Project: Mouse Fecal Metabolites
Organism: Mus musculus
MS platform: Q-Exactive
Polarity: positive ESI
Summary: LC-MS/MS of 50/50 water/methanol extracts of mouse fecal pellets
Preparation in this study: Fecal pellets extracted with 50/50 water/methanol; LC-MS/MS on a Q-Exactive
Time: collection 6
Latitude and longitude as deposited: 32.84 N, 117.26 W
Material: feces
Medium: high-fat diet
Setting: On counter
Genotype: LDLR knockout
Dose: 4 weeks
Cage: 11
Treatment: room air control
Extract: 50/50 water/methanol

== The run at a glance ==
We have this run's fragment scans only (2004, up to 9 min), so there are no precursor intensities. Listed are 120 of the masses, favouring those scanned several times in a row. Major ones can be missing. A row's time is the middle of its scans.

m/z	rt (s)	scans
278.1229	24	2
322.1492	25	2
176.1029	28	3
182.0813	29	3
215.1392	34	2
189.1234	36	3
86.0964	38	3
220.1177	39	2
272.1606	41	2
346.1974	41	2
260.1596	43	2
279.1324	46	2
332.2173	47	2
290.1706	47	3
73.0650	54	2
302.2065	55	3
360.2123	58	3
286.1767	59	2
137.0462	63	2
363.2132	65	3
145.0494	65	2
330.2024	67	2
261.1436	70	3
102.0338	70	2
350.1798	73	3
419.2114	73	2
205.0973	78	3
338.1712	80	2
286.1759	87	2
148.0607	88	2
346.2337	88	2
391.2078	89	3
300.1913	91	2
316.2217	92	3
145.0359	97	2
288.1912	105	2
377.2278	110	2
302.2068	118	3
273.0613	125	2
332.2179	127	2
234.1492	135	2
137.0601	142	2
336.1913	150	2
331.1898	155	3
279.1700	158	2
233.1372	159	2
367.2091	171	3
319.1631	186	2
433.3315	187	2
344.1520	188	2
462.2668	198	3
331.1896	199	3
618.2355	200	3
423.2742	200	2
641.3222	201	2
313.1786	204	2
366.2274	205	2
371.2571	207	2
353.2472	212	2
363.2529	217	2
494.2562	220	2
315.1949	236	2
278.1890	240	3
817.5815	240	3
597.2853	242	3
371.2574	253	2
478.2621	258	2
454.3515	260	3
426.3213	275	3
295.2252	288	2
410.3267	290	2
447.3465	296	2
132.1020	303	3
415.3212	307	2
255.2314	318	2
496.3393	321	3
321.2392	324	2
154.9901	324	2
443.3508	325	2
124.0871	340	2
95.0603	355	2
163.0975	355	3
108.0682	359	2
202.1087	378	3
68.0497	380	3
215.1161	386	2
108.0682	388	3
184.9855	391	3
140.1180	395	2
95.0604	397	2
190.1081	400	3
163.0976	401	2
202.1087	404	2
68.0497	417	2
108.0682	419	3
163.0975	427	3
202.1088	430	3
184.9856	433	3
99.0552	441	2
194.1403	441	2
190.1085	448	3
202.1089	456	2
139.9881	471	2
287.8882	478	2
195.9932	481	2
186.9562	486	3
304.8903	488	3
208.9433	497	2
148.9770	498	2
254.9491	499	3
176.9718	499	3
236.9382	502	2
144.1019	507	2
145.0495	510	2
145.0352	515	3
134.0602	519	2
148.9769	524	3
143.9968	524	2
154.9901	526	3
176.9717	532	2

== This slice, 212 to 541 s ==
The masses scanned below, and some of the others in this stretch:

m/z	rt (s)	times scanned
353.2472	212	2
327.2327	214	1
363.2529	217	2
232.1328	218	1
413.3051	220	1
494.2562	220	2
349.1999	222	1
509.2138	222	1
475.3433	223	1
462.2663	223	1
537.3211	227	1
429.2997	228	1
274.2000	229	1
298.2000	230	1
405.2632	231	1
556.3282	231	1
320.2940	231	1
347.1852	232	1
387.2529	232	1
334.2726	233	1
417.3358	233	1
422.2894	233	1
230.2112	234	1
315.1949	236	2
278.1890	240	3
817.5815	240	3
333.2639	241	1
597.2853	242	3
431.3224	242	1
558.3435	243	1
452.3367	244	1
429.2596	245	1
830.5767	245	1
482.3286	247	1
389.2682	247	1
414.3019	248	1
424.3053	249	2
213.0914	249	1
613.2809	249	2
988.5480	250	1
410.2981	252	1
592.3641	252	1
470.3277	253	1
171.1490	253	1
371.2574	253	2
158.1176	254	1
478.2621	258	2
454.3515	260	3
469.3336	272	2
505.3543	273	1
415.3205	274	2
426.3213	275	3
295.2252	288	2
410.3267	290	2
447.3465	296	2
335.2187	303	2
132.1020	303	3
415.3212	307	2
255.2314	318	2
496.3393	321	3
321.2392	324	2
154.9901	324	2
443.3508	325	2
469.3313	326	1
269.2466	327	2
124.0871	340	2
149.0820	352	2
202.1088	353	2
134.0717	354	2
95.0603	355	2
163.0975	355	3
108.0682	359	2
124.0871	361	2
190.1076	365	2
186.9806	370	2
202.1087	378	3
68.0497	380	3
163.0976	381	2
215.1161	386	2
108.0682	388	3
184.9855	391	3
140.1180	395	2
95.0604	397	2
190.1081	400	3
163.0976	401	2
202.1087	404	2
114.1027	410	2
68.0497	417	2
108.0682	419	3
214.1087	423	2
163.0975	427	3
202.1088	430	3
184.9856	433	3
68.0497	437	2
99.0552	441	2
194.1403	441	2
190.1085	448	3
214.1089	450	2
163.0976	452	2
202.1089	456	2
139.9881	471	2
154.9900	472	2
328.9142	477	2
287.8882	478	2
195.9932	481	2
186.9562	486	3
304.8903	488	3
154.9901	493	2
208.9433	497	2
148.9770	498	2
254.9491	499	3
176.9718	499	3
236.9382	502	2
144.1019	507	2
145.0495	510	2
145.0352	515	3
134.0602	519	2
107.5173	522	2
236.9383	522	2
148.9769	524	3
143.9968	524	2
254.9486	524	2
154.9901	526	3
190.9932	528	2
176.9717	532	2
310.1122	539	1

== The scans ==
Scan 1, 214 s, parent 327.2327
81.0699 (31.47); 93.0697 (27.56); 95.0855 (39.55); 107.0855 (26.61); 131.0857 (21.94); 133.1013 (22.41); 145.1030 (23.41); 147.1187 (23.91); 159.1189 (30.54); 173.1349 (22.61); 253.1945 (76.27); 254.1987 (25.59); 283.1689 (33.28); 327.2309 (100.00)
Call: The ion is C22H31O2+.
Annotated peaks: 327.2309: precursor; 283.1689: C19H23O2+ (loss of C3H8); 253.1945: C19H25+ (loss of C3H6O2); 133.1013: C10H13+; 131.0857: C10H11+; 107.0855: C8H11+; 95.0855: C7H11+; 93.0697: C7H9+; 81.0699: C6H9+

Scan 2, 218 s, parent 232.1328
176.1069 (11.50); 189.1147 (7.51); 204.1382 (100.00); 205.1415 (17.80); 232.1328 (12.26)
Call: The ion is C14H18NO2+.
Annotated peaks: 232.1328: precursor; 204.1382: C13H18NO+ (loss of CO); 176.1069: C11H14NO+ (loss of C3H4O)

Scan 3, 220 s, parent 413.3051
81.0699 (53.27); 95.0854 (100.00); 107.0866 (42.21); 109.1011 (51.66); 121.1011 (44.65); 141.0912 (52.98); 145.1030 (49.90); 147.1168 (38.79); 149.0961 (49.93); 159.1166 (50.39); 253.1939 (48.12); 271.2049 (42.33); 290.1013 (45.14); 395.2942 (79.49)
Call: The ion is C27H41O3+. Likely class: Steroids and steroid derivatives.
Annotated peaks: 395.2942: C27H39O2+ (loss of H2O); 271.2049: C19H27O+; 253.1939: C19H25+; 159.1166: C12H15+; 149.0961: C10H13O+; 147.1168: C11H15+; 141.0912: C8H13O2+; 121.1011: C9H13+; 109.1011: C8H13+; 107.0866: C8H11+; 95.0854: C7H11+; 81.0699: C6H9+

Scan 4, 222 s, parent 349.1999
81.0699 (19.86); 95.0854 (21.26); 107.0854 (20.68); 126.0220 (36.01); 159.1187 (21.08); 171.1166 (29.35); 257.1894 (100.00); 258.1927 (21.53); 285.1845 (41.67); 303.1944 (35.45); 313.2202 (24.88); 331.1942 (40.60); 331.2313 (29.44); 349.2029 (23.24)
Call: C20H29O5+; most likely C20H28O5 as [M+H]+. No structure assigned.
Chance of each structure for C20H28O5 [M+H]+: Gibberellin A53, C=C1CC23CC1(O)CCC2C1(C)CCCC(C)(C(=O)O)C1C3C(=O)O 0.12; something else 0.88
Annotated peaks: 349.2029: precursor; 303.1944: C19H27O3+ (loss of CH2O2); 285.1845: C19H25O2+ (loss of CH2O2 + H2O); 257.1894: C18H25O+ (loss of C2H4O4); 171.1166: C13H15+; 107.0854: C8H11+; 95.0854: C7H11+; 81.0699: C6H9+

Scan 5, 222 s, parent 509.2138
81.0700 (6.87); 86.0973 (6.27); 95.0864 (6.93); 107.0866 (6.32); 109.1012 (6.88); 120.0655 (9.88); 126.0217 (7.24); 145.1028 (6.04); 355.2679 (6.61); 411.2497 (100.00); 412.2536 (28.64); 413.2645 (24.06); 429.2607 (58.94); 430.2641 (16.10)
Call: C24H38NaO8S+; most likely C24H38O8S as [M+Na]+. No structure assigned. Likely class: Steroids and steroid derivatives.
Chance of each structure for C24H38O8S [M+Na]+: CC(CCC(=O)O)C1CCC2C3C(OS(=O)(=O)O)CC4CC(=O)CCC4(C)C3CC(O)C12C 0.07; CC(CCC(=O)O)C1CCC2C3C(O)CC4CC(OS(=O)(=O)O)CCC4(C)C3CC(=O)C12C (in silico) 0.04; something else 0.89
Annotated peaks: 429.2607: C24H38NaO5+ (loss of SO3); 413.2645: C24H38NaO4+ (loss of O4S); 411.2497: C24H36NaO4+ (loss of H2O4S); 109.1012: C8H13+; 107.0866: C8H11+; 95.0864: C7H11+; 81.0700: C6H9+

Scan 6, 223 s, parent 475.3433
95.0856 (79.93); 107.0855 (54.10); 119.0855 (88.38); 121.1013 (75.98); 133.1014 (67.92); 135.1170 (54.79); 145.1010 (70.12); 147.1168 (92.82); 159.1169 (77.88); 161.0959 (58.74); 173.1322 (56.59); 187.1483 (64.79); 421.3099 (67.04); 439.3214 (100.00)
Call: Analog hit: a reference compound | CC(C(O)C=CC(C)(C)O)C1CCC2(C)C3C(=O)C=C4C(CCC(O)C4(C)C)C3(C)CCC12C | [M+H]+ | delta +1.9793 | +O -CH2. Ion C29H47O5+, neutral C29H46O5. The link is tentative.
Annotated peaks: 187.1483: C14H19+; 173.1322: C13H17+; 161.0959: C11H13O+; 159.1169: C12H15+; 147.1168: C11H15+; 145.1010: C11H13+; 135.1170: C10H15+; 133.1014: C10H13+; 121.1013: C9H13+; 119.0855: C9H11+; 107.0855: C8H11+; 95.0856: C7H11+

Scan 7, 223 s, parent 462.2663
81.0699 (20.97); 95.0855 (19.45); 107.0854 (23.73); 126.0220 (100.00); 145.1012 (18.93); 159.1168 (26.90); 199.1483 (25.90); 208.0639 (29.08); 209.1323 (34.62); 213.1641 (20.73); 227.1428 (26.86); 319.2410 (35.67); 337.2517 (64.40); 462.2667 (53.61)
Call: Level 3: related to the [M+H-2H2O]+ ion of (((7a,12b)-7,12-dihydroxy-24-oxocholan-24-yl)amino)ethanesulfonic acid, CC(CCC(=O)NCCS(=O)(=O)O)C1CCC2C3C(O)CC4CCCCC4(C)C3CC(O)C12C, with -H2 (-2.0157 Da). That gives C26H40NO4S+. The scaffold is a hypothesis.
Annotated peaks: 462.2667: precursor; 337.2517: C24H33O+; 319.2410: C24H31+; 227.1428: C16H19O+; 213.1641: C16H21+; 209.1323: C16H17+; 208.0639: C7H14NO4S+; 199.1483: C15H19+; 159.1168: C12H15+; 145.1012: C11H13+; 126.0220: C2H8NO3S+; 107.0854: C8H11+; 95.0855: C7H11+; 81.0699: C6H9+

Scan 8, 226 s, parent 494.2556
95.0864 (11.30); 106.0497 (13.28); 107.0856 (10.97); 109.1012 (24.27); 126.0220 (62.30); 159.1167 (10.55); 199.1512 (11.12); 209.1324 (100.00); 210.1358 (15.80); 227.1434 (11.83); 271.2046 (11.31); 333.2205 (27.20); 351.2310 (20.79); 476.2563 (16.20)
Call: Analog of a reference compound (CC(CCC(=O)NCCS(=O)(=O)O)C1CCC2C3C=CC4CC(=O)CCC4(C)C3CC(O)C12C); mass difference -2.0157, -H2. Ion C26H40NO6S+, neutral C26H39NO6S. The scaffold is a hypothesis.
Annotated peaks: 351.2310: C24H31O2+; 333.2205: C24H29O+; 227.1434: C16H19O+; 209.1324: C16H17+; 199.1512: C12H23S+; 159.1167: C12H15+; 126.0220: C2H8NO3S+; 109.1012: C8H13+; 107.0856: C8H11+; 95.0864: C7H11+

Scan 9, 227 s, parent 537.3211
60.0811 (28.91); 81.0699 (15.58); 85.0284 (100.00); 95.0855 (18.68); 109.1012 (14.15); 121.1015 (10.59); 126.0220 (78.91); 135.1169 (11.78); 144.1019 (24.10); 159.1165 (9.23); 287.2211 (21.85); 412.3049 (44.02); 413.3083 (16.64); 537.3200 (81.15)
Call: C25H49N2O8S+; most likely C25H48N2O8S as [M+H]+. No structure assigned. Likely class: Fatty Acyls.
Chance of each structure for C25H48N2O8S [M+H]+: C[N+](C)(C)CC(CC(=O)[O-])OC(=O)CCCCCCCCCCCCCCC(=O)NCCS(=O)(=O)O (in silico) 0.21; something else 0.79
Annotated peaks: 537.3200: precursor; 412.3049: C23H42NO5+; 287.2211: C16H31O4+; 159.1165: C12H15+; 144.1019: C7H14NO2+; 135.1169: C10H15+; 126.0220: C2H8NO3S+; 121.1015: C9H13+; 109.1012: C8H13+; 95.0855: C7H11+; 85.0284: C4H5O2+; 81.0699: C6H9+; 60.0811: C3H10N+

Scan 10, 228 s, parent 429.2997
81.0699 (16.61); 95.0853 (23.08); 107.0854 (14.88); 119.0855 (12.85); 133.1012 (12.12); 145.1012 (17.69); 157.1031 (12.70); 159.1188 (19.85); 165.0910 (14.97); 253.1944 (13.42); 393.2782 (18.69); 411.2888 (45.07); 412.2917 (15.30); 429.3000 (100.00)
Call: The ion is C27H41O4+.
Annotated peaks: 429.3000: precursor; 411.2888: C27H39O3+ (loss of H2O); 393.2782: C27H37O2+ (loss of 2 H2O); 253.1944: C19H25+; 165.0910: C10H13O2+; 145.1012: C11H13+; 133.1012: C10H13+; 119.0855: C9H11+; 107.0854: C8H11+; 95.0853: C7H11+; 81.0699: C6H9+

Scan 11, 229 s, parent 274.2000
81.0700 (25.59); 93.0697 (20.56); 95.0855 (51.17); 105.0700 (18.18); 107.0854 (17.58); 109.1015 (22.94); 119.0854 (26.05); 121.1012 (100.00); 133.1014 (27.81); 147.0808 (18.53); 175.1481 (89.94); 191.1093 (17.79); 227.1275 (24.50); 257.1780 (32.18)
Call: C14H28NO4+; most likely C14H24O4 as [M+NH4]+. No structure assigned.
Annotated peaks: 175.1481: C13H19+; 147.0808: C10H11O+; 133.1014: C10H13+; 121.1012: C9H13+; 119.0854: C9H11+; 109.1015: C8H13+; 107.0854: C8H11+; 105.0700: C8H9+; 95.0855: C7H11+; 93.0697: C7H9+; 81.0700: C6H9+

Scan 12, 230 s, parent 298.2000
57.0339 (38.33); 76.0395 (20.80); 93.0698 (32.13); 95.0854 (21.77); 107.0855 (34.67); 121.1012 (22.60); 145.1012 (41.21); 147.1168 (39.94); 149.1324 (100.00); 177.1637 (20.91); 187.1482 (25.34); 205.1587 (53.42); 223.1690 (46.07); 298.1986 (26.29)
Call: The ion is C16H28NO4+.
Annotated peaks: 298.1986: precursor; 223.1690: C14H23O2+ (loss of C2H5NO2); 205.1587: C14H21O+ (loss of C2H7NO3); 187.1482: C14H19+; 177.1637: C13H21+; 149.1324: C11H17+; 147.1168: C11H15+; 145.1012: C11H13+; 121.1012: C9H13+; 107.0855: C8H11+; 95.0854: C7H11+; 93.0698: C7H9+; 76.0395: C2H6NO2+; 57.0339: C3H5O+

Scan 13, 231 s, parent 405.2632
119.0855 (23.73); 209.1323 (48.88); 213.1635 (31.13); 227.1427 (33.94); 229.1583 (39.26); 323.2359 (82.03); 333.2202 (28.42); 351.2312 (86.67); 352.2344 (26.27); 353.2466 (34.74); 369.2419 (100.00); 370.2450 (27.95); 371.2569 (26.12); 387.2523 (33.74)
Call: The ion is C24H37O5+. Likely class: Steroids and steroid derivatives.
Annotated peaks: 387.2523: C24H35O4+ (loss of H2O); 369.2419: C24H33O3+ (loss of 2 H2O); 351.2312: C24H31O2+ (loss of 3 H2O); 333.2202: C24H29O+; 323.2359: C23H31O+; 229.1583: C16H21O+; 227.1427: C16H19O+; 213.1635: C16H21+; 209.1323: C16H17+; 119.0855: C9H11+

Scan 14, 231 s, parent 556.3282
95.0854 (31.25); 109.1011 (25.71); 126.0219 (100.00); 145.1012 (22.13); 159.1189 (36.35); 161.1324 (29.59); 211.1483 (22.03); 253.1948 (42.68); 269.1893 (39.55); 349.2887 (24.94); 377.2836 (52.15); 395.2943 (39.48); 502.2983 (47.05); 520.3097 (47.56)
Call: C29H50NO7S+; most likely C29H49NO7S as [M+H]+. No structure assigned. Likely class: Steroids and steroid derivatives.
Annotated peaks: 520.3097: C29H46NO5S+ (loss of 2 H2O); 502.2983: C29H44NO4S+ (loss of 3 H2O); 395.2943: C27H39O2+; 377.2836: C27H37O+; 349.2887: C26H37+; 269.1893: C19H25O+; 253.1948: C19H25+; 211.1483: C16H19+; 161.1324: C12H17+; 159.1189: C9H19S+; 145.1012: C11H13+; 126.0219: C2H8NO3S+; 109.1011: C8H13+; 95.0854: C7H11+

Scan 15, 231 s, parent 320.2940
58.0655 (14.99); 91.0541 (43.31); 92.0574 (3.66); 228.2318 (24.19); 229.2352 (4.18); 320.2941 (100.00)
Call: C21H38NO+; most likely C21H38NO as [M]+. No structure assigned. Likely class: Benzene and substituted derivatives.
Chance of each structure for C21H38NO [M]+: benzyl-(12-hydroxydodecyl)-dimethylazanium, C[N+](C)(CCCCCCCCCCCCO)Cc1ccccc1 0.48; benzyl-(2-hydroxydodecyl)-dimethylazanium, CCCCCCCCCCC(O)C[N+](C)(C)Cc1ccccc1 0.12; benzyl-(11-hydroxydodecyl)-dimethylazanium, CC(O)CCCCCCCCCC[N+](C)(C)Cc1ccccc1 0.10; something else 0.30
Annotated peaks: 320.2941: precursor; 228.2318: C14H30NO+ (loss of C7H8); 91.0541: C7H7+; 58.0655: C3H8N+

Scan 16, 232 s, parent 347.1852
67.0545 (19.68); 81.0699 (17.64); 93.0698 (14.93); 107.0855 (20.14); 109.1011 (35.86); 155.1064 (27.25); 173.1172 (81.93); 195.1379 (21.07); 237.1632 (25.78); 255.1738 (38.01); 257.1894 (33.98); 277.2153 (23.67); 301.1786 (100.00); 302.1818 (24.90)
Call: The ion is C20H27O5+.
Annotated peaks: 301.1786: C19H25O3+ (loss of CH2O2); 257.1894: C18H25O+ (loss of C2H2O4); 255.1738: C18H23O+ (loss of C2H4O4); 237.1632: C18H21+; 195.1379: C12H19O2+; 173.1172: C9H17O3+; 155.1064: C9H15O2+; 109.1011: C8H13+; 107.0855: C8H11+; 93.0698: C7H9+; 81.0699: C6H9+; 67.0545: C5H7+

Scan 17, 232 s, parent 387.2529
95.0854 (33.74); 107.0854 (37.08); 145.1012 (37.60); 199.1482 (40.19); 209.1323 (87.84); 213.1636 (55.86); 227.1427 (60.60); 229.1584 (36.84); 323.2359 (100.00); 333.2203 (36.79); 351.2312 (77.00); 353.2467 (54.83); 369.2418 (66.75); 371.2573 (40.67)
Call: The ion is C24H35O4+. Likely class: Steroids and steroid derivatives.
Annotated peaks: 369.2418: C24H33O3+ (loss of H2O); 351.2312: C24H31O2+ (loss of 2 H2O); 333.2203: C24H29O+ (loss of 3 H2O); 323.2359: C23H31O+ (loss of CH2O2 + H2O); 229.1584: C16H21O+; 227.1427: C16H19O+; 213.1636: C16H21+; 209.1323: C16H17+; 199.1482: C15H19+; 145.1012: C11H13+; 107.0854: C8H11+; 95.0854: C7H11+

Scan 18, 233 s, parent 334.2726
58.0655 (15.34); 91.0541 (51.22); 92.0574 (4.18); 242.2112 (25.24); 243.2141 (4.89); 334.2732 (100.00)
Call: C21H36NO2+; most likely C21H36NO2 as [M]+. No structure assigned. Likely class: Benzene and substituted derivatives.
Chance of each structure for C21H36NO2 [M]+: C[N+](C)(CCCCCCCCCCCC(=O)O)Cc1ccccc1 (in silico) 0.22; something else 0.78
Annotated peaks: 334.2732: precursor; 242.2112: C14H28NO2+ (loss of C7H8); 91.0541: C7H7+; 58.0655: C3H8N+

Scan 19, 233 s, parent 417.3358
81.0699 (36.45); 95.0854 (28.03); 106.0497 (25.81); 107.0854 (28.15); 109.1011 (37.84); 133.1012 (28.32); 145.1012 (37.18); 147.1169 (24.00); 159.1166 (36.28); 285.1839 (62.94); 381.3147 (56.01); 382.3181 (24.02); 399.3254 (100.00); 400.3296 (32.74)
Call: The ion is C27H45O3+. Likely class: Steroids and steroid derivatives.
Annotated peaks: 399.3254: C27H43O2+ (loss of H2O); 381.3147: C27H41O+ (loss of 2 H2O); 159.1166: C12H15+; 147.1169: C11H15+; 145.1012: C11H13+; 133.1012: C10H13+; 109.1011: C8H13+; 107.0854: C8H11+; 95.0854: C7H11+; 81.0699: C6H9+

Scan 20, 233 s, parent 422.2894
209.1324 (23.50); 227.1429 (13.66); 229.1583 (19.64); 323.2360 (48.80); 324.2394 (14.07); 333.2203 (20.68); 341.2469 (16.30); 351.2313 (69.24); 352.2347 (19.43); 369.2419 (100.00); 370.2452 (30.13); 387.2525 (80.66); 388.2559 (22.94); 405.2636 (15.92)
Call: [M+NH4]+ of C24H36O5; a weak lead is 3a-7,12-diketo-cholanic-acid, CC(CCC(=O)O)C1CCC2C3C(=O)CC4CC(O)CCC4(C)C3CC(=O)C12C or something close to it.
Chance of each structure for C24H36O5 [M+NH4]+: 3a-7,12-diketo-cholanic-acid, CC(CCC(=O)O)C1CCC2C3C(=O)CC4CC(O)CCC4(C)C3CC(=O)C12C 0.34; 3alpha-Hydroxy-1,7-dioxo-5beta-cholan-24-oic Acid, CC(CCC(=O)O)C1CCC2C3C(=O)CC4CC(O)CC(=O)C4(C)C3CCC12C 0.05; CC(CCC(=O)O)C1CCC2C3CC(=O)C4CC(=O)CCC4(C)C3CC(O)C12C 0.03; something else 0.58
Annotated peaks: 405.2636: C24H37O5+ (loss of NH3); 387.2525: C24H35O4+ (loss of H2O + NH3); 369.2419: C24H33O3+ (loss of 2 H2O + NH3); 351.2313: C24H31O2+; 341.2469: C23H33O2+; 333.2203: C24H29O+; 323.2360: C23H31O+; 229.1583: C16H21O+; 227.1429: C16H19O+; 209.1324: C16H17+

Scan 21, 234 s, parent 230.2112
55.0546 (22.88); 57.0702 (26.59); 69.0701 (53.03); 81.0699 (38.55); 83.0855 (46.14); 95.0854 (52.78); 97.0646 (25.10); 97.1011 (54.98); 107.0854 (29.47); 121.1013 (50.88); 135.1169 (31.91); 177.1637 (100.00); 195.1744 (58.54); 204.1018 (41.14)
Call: The ion is C13H28NO2+. Likely class: Fatty Acyls.
Annotated peaks: 195.1744: C13H23O+ (loss of H2O + NH3); 177.1637: C13H21+ (loss of 2 H2O + NH3); 135.1169: C10H15+; 121.1013: C9H13+; 107.0854: C8H11+; 97.1011: C7H13+; 97.0646: C6H9O+; 95.0854: C7H11+; 83.0855: C6H11+; 81.0699: C6H9+; 69.0701: C5H9+; 57.0702: C4H9+; 55.0546: C4H7+

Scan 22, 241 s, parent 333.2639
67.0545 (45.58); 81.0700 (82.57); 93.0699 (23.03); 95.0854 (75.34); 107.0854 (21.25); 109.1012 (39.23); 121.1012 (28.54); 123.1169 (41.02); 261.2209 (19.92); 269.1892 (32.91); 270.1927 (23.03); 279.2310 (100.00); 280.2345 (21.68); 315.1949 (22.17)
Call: C18H37O5+; most likely C18H36O5 as [M+H]+. No structure assigned. Likely class: Fatty Acyls. A better scan would help confirm this.
Annotated peaks: 279.2310: C18H31O2+ (loss of 3 H2O); 261.2209: C18H29O+; 123.1169: C9H15+; 121.1012: C9H13+; 109.1012: C8H13+; 107.0854: C8H11+; 95.0854: C7H11+; 93.0699: C7H9+; 81.0700: C6H9+; 67.0545: C5H7+

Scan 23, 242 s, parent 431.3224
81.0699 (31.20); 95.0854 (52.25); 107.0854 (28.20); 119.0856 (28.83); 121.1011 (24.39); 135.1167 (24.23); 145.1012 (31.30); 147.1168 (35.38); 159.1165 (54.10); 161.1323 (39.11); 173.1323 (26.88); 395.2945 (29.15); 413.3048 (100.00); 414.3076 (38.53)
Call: Fragments with one fitting formula: 173.1323 C13H17+, 161.1323 C12H17+, 159.1165 C12H15+, 147.1168 C11H15+, 145.1012 C11H13+, 135.1167 C10H15+, 121.1011 C9H13+, 119.0856 C9H11+, 107.0854 C8H11+, 95.0854 C7H11+, 81.0699 C6H9+. No formula scored well. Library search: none.

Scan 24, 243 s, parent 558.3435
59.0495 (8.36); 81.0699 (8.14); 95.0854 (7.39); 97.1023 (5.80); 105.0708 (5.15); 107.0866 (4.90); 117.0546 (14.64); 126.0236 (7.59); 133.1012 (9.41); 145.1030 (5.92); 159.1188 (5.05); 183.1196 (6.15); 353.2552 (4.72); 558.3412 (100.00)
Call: C29H52NO7S+; most likely C29H51NO7S as [M+H]+. No structure assigned. Likely class: Steroids and steroid derivatives. A better scan would help confirm this.
Annotated peaks: 558.3412: precursor; 353.2552: C17H37O7+; 183.1196: C11H19S+; 133.1012: C10H13+; 117.0546: C5H9O3+; 107.0866: C8H11+; 105.0708: C8H9+; 97.1023: C7H13+; 95.0854: C7H11+; 81.0699: C6H9+; 59.0495: C3H7O+

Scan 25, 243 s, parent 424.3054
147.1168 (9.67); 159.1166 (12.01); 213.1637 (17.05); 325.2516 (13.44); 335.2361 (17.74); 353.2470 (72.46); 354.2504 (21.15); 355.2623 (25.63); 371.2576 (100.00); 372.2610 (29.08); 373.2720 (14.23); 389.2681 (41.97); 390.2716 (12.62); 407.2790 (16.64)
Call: Likely 3-alpha-7-beta-12-keto, CC(CCC(=O)O)C1CCC2C3C(O)CC4CC(O)CCC4(C)C3CC(=O)C12C or a close isomer (C24H38O5, [M+NH4]+). Likely class: Steroids and steroid derivatives.
Chance of each structure for C24H38O5 [M+NH4]+: 3-alpha-7-beta-12-keto, CC(CCC(=O)O)C1CCC2C3C(O)CC4CC(O)CCC4(C)C3CC(=O)C12C 0.46; CC(CCC(=O)O)C1CCC2C3C(=O)C(O)C4CC(O)CCC4(C)C3CCC12C 0.05; 3alpha,12beta-Dihydroxy-11-oxo-5beta-cholan-24-oic Acid, CC(CCC(=O)O)C1CCC2C3CCC4CC(O)CCC4(C)C3C(=O)C(O)C12C 0.04; CC(CCC(=O)O)C1CCC2C3OC(=O)CC4CC(O)CCC4(C)C3CCC12C 0.03; CC(CCC(=O)O)C1CC(=O)C2C3CCC4CC(O)CCC4(C)C3CC(O)C12C 0.03; something else 0.39
Annotated peaks: 407.2790: C24H39O5+ (loss of NH3); 389.2681: C24H37O4+ (loss of H2O + NH3); 371.2576: C24H35O3+ (loss of 2 H2O + NH3); 353.2470: C24H33O2+; 335.2361: C24H31O+; 325.2516: C23H33O+; 213.1637: C16H21+; 159.1166: C12H15+; 147.1168: C11H15+

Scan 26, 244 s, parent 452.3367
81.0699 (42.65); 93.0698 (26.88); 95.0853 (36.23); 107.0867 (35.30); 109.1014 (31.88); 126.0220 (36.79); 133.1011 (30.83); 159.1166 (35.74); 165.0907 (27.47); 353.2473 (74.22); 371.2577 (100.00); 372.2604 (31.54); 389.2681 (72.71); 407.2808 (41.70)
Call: Best ion formula, uncertain: C26H46NO5+.
Annotated peaks: 407.2808: C24H39O5+ (loss of C2H7N); 389.2681: C24H37O4+; 371.2577: C24H35O3+; 353.2473: C24H33O2+; 165.0907: C10H13O2+; 159.1166: C12H15+; 133.1011: C10H13+; 109.1014: C8H13+; 107.0867: C8H11+; 95.0853: C7H11+; 93.0698: C7H9+; 81.0699: C6H9+

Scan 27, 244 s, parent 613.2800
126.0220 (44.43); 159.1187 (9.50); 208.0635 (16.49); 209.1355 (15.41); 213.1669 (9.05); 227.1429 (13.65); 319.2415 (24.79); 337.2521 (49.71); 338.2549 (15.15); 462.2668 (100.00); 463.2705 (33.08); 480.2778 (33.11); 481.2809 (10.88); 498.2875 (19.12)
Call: [M+NH4]+ of C26H45NO10S2; a weak lead is 3-Sulfocholyltaurine, CC(CCC(=O)NCCS(=O)(=O)O)C1CCC2C3C(O)CC4CC(OS(=O)(=O)O)CCC4(C)C3CC(O)C12C or something close to it. Likely class: Steroids and steroid derivatives.
Chance of each structure for C26H45NO10S2 [M+NH4]+: 3-Sulfocholyltaurine, CC(CCC(=O)NCCS(=O)(=O)O)C1CCC2C3C(O)CC4CC(OS(=O)(=O)O)CCC4(C)C3CC(O)C12C 0.28; CC(CCC(=O)NCCS(=O)(=O)O)C1CCC2C3C(OS(=O)(=O)O)CC4CC(O)CCC4(C)C3CC(O)C12C 0.14; CC(CCC(=O)NCCS(=O)(=O)O)C1CCC2C3C(O)CC4CC(O)CCC4(C)C3CC(OS(=O)(=O)O)C12C (in silico) 0.03; something else 0.55
Annotated peaks: 498.2875: C23H48NO6S2+; 227.1429: C16H19O+; 213.1669: C13H25S+; 209.1355: C13H21S+; 208.0635: C7H14NO4S+; 126.0220: C2H8NO3S+

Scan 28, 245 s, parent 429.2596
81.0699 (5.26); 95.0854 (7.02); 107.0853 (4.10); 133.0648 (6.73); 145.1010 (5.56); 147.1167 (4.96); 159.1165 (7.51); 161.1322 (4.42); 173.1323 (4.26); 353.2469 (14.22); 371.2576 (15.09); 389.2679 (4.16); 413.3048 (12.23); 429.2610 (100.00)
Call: Comes out with scan 25, and the two masses fit one molecule, C24H38O5, as [M+NH4]+ there and [M+Na]+ here. Going by this scan only: Fragments with one fitting formula: 173.1323 C13H17+, 161.1322 C12H17+, 159.1165 C12H15+, 147.1167 C11H15+, 145.1010 C11H13+, 107.0853 C8H11+, 95.0854 C7H11+, 81.0699 C6H9+. No formula scored well. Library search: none.

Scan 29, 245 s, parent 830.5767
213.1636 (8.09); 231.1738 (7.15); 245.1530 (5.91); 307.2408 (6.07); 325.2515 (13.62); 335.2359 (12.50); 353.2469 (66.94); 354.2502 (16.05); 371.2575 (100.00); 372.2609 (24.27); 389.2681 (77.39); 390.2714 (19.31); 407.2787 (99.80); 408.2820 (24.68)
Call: Comes out with scan 25, and the two masses fit one molecule, C24H38O5, as [M+NH4]+ there and [2M+NH4]+ here. Without that clue: Likely 3-Dehydrocholic acid, CC(CCC(=O)O)C1CCC2C3C(O)CC4CC(=O)CCC4(C)C3CC(O)C12C or a close isomer (C24H38O5, [2M+NH4]+). Likely class: Steroids and steroid derivatives. Another ion of the same compound would help confirm this.
Annotated peaks: 407.2787: C24H39O5+; 389.2681: C24H37O4+; 371.2575: C24H35O3+; 353.2469: C24H33O2+; 335.2359: C24H31O+; 325.2515: C23H33O+; 307.2408: C23H31+; 245.1530: C16H21O2+; 231.1738: C16H23O+; 213.1636: C16H21+

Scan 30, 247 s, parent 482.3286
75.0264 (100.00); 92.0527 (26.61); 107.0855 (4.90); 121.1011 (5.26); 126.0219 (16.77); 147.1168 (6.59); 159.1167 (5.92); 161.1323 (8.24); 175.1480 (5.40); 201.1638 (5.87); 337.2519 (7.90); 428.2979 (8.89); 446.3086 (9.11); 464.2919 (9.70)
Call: [M+H]+ of C27H47NO4S; best candidate, uncertain: CSCCNC(=O)CCC(C)C1CCC2C3C(O)C(O)C4CC(O)CCC4(C)C3CCC12C. Likely class: Steroids and steroid derivatives.
Chance of each structure for C27H47NO4S [M+H]+: CSCCNC(=O)CCC(C)C1CCC2C3C(O)C(O)C4CC(O)CCC4(C)C3CCC12C 0.55; CSCCNC(=O)CCC(C)C1CCC2C3C(O)CC4CC(O)CCC4(C)C3CC(O)C12C 0.17; something else 0.28
Annotated peaks: 446.3086: C27H44NO2S+ (loss of 2 H2O); 428.2979: C27H42NOS+ (loss of 3 H2O); 337.2519: C24H33O+; 201.1638: C15H21+; 175.1480: C13H19+; 161.1323: C12H17+; 159.1167: C12H15+; 147.1168: C11H15+; 126.0219: C2H8NO3S+; 121.1011: C9H13+; 107.0855: C8H11+; 92.0527: C3H10NS+; 75.0264: C3H7S+

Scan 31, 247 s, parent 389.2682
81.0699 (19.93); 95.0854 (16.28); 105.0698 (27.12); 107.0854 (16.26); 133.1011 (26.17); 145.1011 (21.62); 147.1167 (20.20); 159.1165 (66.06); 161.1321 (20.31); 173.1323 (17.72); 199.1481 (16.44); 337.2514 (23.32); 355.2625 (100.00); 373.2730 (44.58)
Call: Comes out with scan 25, and together they fit one molecule, C24H38O5, as [M+NH4]+ there and [M+H-H2O]+ here. That would make the ion C24H37O4+.
Annotated peaks: 199.1481: C15H19+; 173.1323: C13H17+; 161.1321: C12H17+; 159.1165: C12H15+; 147.1167: C11H15+; 145.1011: C11H13+; 133.1011: C10H13+; 107.0854: C8H11+; 105.0698: C8H9+; 95.0854: C7H11+; 81.0699: C6H9+

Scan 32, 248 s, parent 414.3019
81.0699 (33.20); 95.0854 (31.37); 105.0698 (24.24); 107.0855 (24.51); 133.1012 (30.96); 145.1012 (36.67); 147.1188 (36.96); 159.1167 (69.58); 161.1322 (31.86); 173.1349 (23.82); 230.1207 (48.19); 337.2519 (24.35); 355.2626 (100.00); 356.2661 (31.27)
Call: [M+H-2H2O]+ of C26H43NO5; a weak lead is Glycoursodeoxycholic acid, CC(CCC(=O)NCC(=O)O)C1CCC2C3C(O)CC4CC(O)CCC4(C)C3CCC12C or something close to it. Likely class: Steroids and steroid derivatives.
Chance of each structure: Glycoursodeoxycholic acid, CC(CCC(=O)NCC(=O)O)C1CCC2C3C(O)CC4CC(O)CCC4(C)C3CCC12C as [M+H-2H2O]+ 0.20; Glycohyodeoxycholic acid, CC(CCC(=O)NCC(=O)O)C1CCC2C3CC(O)C4CC(O)CCC4(C)C3CCC12C as [M+H-2H2O]+ 0.08; CC(CCC(=O)O)C1CCC2C3C(O)CC4CC(OC(=O)CN)CCC4(C)C3CCC12C as [M+H-2H2O]+ 0.07; CC(CCC(=O)NCC(=O)O)C1CCC2C3CC=C4CC(O)CCC4(C)C3CCC12C as [M+H-H2O]+ 0.04; something else 0.61
Annotated peaks: 355.2626: C24H35O2+ (loss of C2H5NO); 337.2519: C24H33O+ (loss of C2H7NO2); 161.1322: C12H17+; 159.1167: C12H15+; 145.1012: C11H13+; 133.1012: C10H13+; 107.0855: C8H11+; 105.0698: C8H9+; 95.0854: C7H11+; 81.0699: C6H9+

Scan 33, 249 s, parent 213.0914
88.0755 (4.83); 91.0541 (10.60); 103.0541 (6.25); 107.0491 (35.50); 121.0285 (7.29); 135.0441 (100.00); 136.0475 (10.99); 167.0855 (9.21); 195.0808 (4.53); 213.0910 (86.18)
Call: [M+H]+ of C14H12O2; best candidate, uncertain: Pinosylvin, Oc1cc(O)cc(C=Cc2ccccc2)c1. Likely class: Stilbenes.
Chance of each structure for C14H12O2 [M+H]+: Pinosylvin, Oc1cc(O)cc(C=Cc2ccccc2)c1 0.62; 2-phenyl-2,3-dihydro-1-benzofuran-4-ol, Oc1cccc2c1CC(c1ccccc1)O2 0.04; something else 0.34
Annotated peaks: 213.0910: precursor; 195.0808: C14H11O+ (loss of H2O); 167.0855: C13H11+ (loss of CH2O2); 135.0441: C8H7O2+ (loss of C6H6); 121.0285: C7H5O2+ (loss of C7H8); 107.0491: C7H7O+; 103.0541: C8H7+; 91.0541: C7H7+

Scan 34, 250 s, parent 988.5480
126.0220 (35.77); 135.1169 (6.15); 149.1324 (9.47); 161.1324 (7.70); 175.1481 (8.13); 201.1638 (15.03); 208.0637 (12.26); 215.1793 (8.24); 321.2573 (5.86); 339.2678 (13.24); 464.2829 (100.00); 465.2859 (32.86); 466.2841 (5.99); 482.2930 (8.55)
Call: Fragments with one fitting formula: 161.1324 C12H17+, 149.1324 C11H17+, 135.1169 C10H15+. No formula scored well. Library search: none.

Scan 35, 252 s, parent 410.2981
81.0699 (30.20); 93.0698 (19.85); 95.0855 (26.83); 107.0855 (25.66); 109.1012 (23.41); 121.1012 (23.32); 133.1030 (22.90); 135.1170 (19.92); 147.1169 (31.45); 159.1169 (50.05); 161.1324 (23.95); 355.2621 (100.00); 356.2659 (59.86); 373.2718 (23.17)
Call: Likely Muricholic acid, CC(CCC(=O)O)C1CCC2C3C(O)C(O)C4CC(O)CCC4(C)C3CCC12C or a close isomer (C24H40O5, [M+H]+). Likely class: Steroids and steroid derivatives. What was isolated is the M+1 isotope of that ion.

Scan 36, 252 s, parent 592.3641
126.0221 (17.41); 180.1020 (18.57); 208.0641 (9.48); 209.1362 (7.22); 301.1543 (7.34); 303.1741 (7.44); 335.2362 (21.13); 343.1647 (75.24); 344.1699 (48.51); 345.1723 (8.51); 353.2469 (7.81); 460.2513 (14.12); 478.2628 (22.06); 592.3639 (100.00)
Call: No formula scored well. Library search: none.

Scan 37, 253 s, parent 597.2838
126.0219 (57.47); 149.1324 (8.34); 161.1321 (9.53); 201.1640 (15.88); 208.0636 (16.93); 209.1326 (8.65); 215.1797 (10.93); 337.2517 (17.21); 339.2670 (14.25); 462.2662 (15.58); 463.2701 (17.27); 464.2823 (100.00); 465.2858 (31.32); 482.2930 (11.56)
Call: [M+NH4]+ of C26H45NO9S2; best candidate, uncertain: Taurochenodeoxycholic acid 3-sulfate, CC(CCC(=O)NCCS(=O)(=O)O)C1CCC2C3C(O)CC4CC(OS(=O)(=O)O)CCC4(C)C3CCC12C. A better scan would help confirm this.
Chance of each structure for C26H45NO9S2 [M+NH4]+: Taurochenodeoxycholic acid 3-sulfate, CC(CCC(=O)NCCS(=O)(=O)O)C1CCC2C3C(O)CC4CC(OS(=O)(=O)O)CCC4(C)C3CCC12C 0.58; taurodeoxycholic acid 3-sulfate, CC(CCC(=O)NCCS(=O)(=O)O)C1CCC2C3CCC4CC(OS(=O)(=O)O)CCC4(C)C3CC(O)C12C 0.03; something else 0.39
Annotated peaks: 482.2930: C23H48NO5S2+; 463.2701: C23H43O7S+; 462.2662: C22H40NO9+; 339.2670: C24H35O+; 215.1797: C16H23+; 208.0636: C7H14NO4S+; 201.1640: C15H21+; 161.1321: C12H17+; 149.1324: C11H17+; 126.0219: C2H8NO3S+

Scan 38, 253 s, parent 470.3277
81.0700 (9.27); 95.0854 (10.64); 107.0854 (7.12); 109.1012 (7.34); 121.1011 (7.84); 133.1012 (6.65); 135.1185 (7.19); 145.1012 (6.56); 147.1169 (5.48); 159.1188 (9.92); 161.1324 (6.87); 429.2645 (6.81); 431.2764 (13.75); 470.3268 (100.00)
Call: Best ion formula, uncertain: C29H44NO4+. Another ion of the same compound would help confirm this.
Annotated peaks: 470.3268: precursor; 161.1324: C12H17+; 147.1169: C11H15+; 145.1012: C11H13+; 133.1012: C10H13+; 121.1011: C9H13+; 109.1012: C8H13+; 107.0854: C8H11+; 95.0854: C7H11+; 81.0700: C6H9+

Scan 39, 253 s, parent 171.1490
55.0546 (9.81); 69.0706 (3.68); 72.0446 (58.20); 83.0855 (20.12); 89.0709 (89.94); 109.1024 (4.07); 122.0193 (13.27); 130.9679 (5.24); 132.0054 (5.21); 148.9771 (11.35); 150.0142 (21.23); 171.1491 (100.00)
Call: [M+H]+ of C9H18N2O; best candidate, uncertain: 3-Cyclohexyl-1,1-dimethylurea, CN(C)C(=O)NC1CCCCC1. Likely class: Organic carbonic acids and derivatives.
Chance of each structure for C9H18N2O [M+H]+: 3-Cyclohexyl-1,1-dimethylurea, CN(C)C(=O)NC1CCCCC1 0.63; something else 0.37
Annotated peaks: 171.1491: precursor; 109.1024: C8H13+ (loss of CH6N2O); 89.0709: C3H9N2O+ (loss of C6H10); 83.0855: C6H11+ (loss of C3H8N2O); 72.0446: C3H6NO+ (loss of C6H13N); 69.0706: C5H9+; 55.0546: C4H7+

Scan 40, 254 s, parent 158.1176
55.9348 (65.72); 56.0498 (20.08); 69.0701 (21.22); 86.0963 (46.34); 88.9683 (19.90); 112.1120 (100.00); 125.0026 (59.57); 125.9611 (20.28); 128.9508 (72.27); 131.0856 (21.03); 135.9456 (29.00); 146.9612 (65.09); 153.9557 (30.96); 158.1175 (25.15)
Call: C8H16NO2+; most likely C8H15NO2 as [M+H]+. No structure assigned. Much of the strong signal is not assigned to this ion.

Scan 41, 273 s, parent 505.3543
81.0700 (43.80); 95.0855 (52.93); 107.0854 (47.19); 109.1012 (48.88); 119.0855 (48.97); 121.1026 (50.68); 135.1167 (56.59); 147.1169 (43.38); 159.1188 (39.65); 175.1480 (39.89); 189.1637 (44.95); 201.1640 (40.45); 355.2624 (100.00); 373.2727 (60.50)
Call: C30H49O6+; most likely C30H48O6 as [M+H]+. No structure assigned. Likely class: Prenol lipids.
Chance of each structure for C30H48O6 [M+H]+: Myrianthic acid, CC1CCC2(C(=O)O)CCC3(C)C(=CCC4C5(C)CC(O)C(O)C(C)(CO)C5CCC43C)C2C1(C)O 0.11; 1,2,3,19-Tetrahydroxyurs-12-en-28-oic acid, CC1CCC2(C(=O)O)CCC3(C)C(=CCC4C5(C)C(O)C(O)C(O)C(C)(C)C5CCC43C)C2C1(C)O 0.03; something else 0.86
Annotated peaks: 373.2727: C24H37O3+; 355.2624: C24H35O2+; 201.1640: C15H21+; 189.1637: C14H21+; 175.1480: C13H19+; 147.1169: C11H15+; 135.1167: C10H15+; 119.0855: C9H11+; 109.1012: C8H13+; 107.0854: C8H11+; 95.0855: C7H11+; 81.0700: C6H9+

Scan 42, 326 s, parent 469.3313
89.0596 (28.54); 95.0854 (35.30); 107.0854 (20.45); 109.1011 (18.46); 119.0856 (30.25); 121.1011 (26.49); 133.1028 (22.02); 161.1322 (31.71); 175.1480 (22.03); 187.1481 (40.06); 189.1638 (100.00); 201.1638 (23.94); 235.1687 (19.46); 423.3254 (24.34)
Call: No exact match. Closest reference: 3-Hydroxy-11-ursen-28,13-olide, CC1CCC23CCC4(C)C5(C)CCC6C(C)(C)C(O)CCC6(C)C5C=CC4(OC2=O)C3C1C ([M+H-H2O]+ 437.3414), shifted by +31.9898 (+O2). That gives C30H45O4+. The link is tentative.
Annotated peaks: 423.3254: C29H43O2+ (loss of CH2O2); 235.1687: C15H23O2+; 201.1638: C15H21+; 189.1638: C14H21+; 187.1481: C14H19+; 175.1480: C13H19+; 161.1322: C12H17+; 121.1011: C9H13+; 119.0856: C9H11+; 109.1011: C8H13+; 107.0854: C8H11+; 95.0854: C7H11+

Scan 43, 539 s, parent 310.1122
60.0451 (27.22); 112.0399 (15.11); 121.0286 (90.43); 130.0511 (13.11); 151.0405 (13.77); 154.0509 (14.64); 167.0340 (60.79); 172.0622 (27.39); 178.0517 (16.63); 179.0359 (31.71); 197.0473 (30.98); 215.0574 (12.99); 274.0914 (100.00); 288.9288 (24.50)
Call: C11H19NO9, seen as [M+H]+. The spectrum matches N-acetylneuraminate, CC(=O)NC1C(O)CC(O)(C(=O)O)OC1C(O)C(O)CO (MSI level 2). Compound class: Organic oxygen compounds > Organooxygen compounds.
Annotated peaks: 274.0914: C11H16NO7+ (loss of 2 H2O); 167.0340: C8H7O4+; 121.0286: C7H5O2+; 112.0399: C5H6NO2+; 60.0451: C2H6NO+

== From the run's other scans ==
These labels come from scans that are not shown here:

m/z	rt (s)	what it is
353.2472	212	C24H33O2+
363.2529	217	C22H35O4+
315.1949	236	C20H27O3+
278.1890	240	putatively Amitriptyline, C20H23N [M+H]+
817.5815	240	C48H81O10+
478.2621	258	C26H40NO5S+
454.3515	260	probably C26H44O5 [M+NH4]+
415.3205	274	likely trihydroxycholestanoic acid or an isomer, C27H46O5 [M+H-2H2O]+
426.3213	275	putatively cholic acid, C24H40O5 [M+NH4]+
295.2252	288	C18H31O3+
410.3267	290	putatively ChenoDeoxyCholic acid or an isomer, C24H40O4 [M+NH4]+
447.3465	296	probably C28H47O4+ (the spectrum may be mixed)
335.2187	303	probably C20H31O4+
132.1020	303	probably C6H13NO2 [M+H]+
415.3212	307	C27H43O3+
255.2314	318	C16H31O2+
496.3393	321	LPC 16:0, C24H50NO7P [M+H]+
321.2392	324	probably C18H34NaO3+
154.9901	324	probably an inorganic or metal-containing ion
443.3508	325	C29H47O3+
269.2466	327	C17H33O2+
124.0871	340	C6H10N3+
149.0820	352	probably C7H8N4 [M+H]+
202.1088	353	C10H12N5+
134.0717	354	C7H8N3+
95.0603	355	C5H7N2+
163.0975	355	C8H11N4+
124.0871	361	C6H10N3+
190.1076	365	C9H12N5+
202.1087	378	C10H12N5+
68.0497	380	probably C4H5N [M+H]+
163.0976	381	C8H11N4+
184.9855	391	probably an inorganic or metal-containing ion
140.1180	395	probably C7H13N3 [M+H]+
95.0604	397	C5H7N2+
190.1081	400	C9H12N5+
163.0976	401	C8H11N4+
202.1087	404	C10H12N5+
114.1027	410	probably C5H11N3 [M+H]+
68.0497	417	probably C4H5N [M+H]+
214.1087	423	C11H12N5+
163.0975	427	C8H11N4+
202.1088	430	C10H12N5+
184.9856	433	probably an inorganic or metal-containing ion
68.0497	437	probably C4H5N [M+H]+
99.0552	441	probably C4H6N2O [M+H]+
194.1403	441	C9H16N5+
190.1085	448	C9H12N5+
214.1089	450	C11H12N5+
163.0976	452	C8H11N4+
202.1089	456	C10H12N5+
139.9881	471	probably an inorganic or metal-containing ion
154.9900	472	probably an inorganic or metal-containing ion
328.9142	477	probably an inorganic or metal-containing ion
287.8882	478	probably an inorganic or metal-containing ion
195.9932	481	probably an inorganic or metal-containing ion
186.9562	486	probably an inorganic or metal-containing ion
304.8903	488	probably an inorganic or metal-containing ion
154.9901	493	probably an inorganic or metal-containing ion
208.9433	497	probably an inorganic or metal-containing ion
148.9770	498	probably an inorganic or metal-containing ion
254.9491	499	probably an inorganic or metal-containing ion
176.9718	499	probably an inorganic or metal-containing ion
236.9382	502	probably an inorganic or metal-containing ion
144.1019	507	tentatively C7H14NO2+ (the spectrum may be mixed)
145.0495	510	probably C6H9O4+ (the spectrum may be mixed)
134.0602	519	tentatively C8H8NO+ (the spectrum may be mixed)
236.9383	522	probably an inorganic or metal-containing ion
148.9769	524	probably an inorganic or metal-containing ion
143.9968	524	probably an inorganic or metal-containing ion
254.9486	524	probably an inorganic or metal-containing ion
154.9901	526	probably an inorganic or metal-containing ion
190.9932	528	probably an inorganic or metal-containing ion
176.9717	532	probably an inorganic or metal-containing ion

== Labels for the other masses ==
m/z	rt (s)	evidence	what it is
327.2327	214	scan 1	C22H31O2+
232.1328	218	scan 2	C14H18NO2+
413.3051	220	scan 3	C27H41O3+
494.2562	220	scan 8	C26H40NO6S+
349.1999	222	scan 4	probably C20H28O5 [M+H]+
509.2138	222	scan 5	probably C24H38O8S [M+Na]+
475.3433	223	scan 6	probably C29H46O5 [M+H]+
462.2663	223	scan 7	C26H40NO4S+
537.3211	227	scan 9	probably C25H48N2O8S [M+H]+
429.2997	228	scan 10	C27H41O4+
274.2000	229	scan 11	probably C14H24O4 [M+NH4]+
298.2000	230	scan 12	C16H28NO4+
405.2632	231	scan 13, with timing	probably [M+H]+ of the molecule that gives 422.2894 (tentatively 3a-7,12-diketo-cholanic-acid or an isomer)
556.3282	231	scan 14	probably C29H49NO7S [M+H]+
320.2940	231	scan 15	probably C21H38NO [M]+
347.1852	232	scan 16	C20H27O5+
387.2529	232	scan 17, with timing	probably [M+H-H2O]+ of the molecule that gives 422.2894 (tentatively 3a-7,12-diketo-cholanic-acid or an isomer)
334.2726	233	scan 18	probably C21H36NO2 [M]+
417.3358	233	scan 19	C27H45O3+
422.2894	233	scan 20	tentatively 3a-7,12-diketo-cholanic-acid or an isomer, C24H36O5 [M+NH4]+
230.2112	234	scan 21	C13H28NO2+
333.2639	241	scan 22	probably C18H36O5 [M+H]+
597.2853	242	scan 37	tentatively Taurochenodeoxycholic acid 3-sulfate, C26H45NO9S2 [M+NH4]+
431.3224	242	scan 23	no label
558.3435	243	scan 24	probably C29H51NO7S [M+H]+
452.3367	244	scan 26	tentatively C26H46NO5+
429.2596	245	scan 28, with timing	probably [M+Na]+ of the molecule that gives 424.3053 (likely 3-alpha-7-beta-12-keto or an isomer)
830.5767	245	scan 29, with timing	likely 3-Dehydrocholic acid or an isomer, C24H38O5 [2M+NH4]+, though it may just be [2M+NH4]+ of the molecule that gives 424.3053 (likely 3-alpha-7-beta-12-keto or an isomer)
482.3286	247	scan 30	tentatively CSCCNC(=O)CCC(C)C1CCC2C3C(O)C(O)C4CC(O)CCC4(C)C3CCC12C, C27H47NO4S [M+H]+
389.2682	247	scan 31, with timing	probably [M+H-H2O]+ of the molecule that gives 424.3053 (likely 3-alpha-7-beta-12-keto or an isomer)
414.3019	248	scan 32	tentatively Glycoursodeoxycholic acid or an isomer, C26H43NO5 [M+H-2H2O]+
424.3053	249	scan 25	likely 3-alpha-7-beta-12-keto or an isomer, C24H38O5 [M+NH4]+
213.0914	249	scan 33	tentatively Pinosylvin, C14H12O2 [M+H]+
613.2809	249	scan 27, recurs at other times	tentatively 3-Sulfocholyltaurine or an isomer, C26H45NO10S2 [M+NH4]+ (perhaps background, or a peak's tail)
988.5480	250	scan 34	no label
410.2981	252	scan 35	perhaps an isotope peak of C24H41O5+
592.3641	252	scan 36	no label
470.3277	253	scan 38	tentatively C29H44NO4+
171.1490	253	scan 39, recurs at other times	tentatively 3-Cyclohexyl-1,1-dimethylurea, C9H18N2O [M+H]+ (perhaps background, or a peak's tail)
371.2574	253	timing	probably [M+H-2H2O]+ of the molecule that gives 424.3053 (likely 3-alpha-7-beta-12-keto or an isomer)
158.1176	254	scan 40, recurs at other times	probably C8H15NO2 [M+H]+ (the spectrum may be mixed) (perhaps background, or a peak's tail)
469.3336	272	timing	probably [M+H-2H2O]+ of the molecule that gives 505.3543 (C30H48O6)
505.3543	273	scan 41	probably C30H48O6 [M+H]+
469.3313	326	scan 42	C30H45O4+
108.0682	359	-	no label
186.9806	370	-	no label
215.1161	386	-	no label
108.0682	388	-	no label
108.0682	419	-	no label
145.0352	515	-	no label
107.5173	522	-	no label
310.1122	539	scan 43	putatively N-acetylneuraminate, C11H19NO9 [M+H]+

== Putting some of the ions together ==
- At 233 s, 3 masses probably come from one molecule, tentatively 3a-7,12-diketo-cholanic-acid or an isomer (C24H36O5): 422.2894 [M+NH4]+, 405.2632 [M+H]+ and 387.2529 [M+H-H2O]+.
- At 249 s, 4 masses probably come from one molecule, likely 3-alpha-7-beta-12-keto or an isomer (C24H38O5): 424.3053 [M+NH4]+, 429.2596 [M+Na]+, 389.2682 [M+H-H2O]+ and 371.2574 [M+H-2H2O]+.
- At 273 s, 2 masses probably come from one molecule, C30H48O6: 505.3543 [M+H]+ and 469.3336 [M+H-2H2O]+.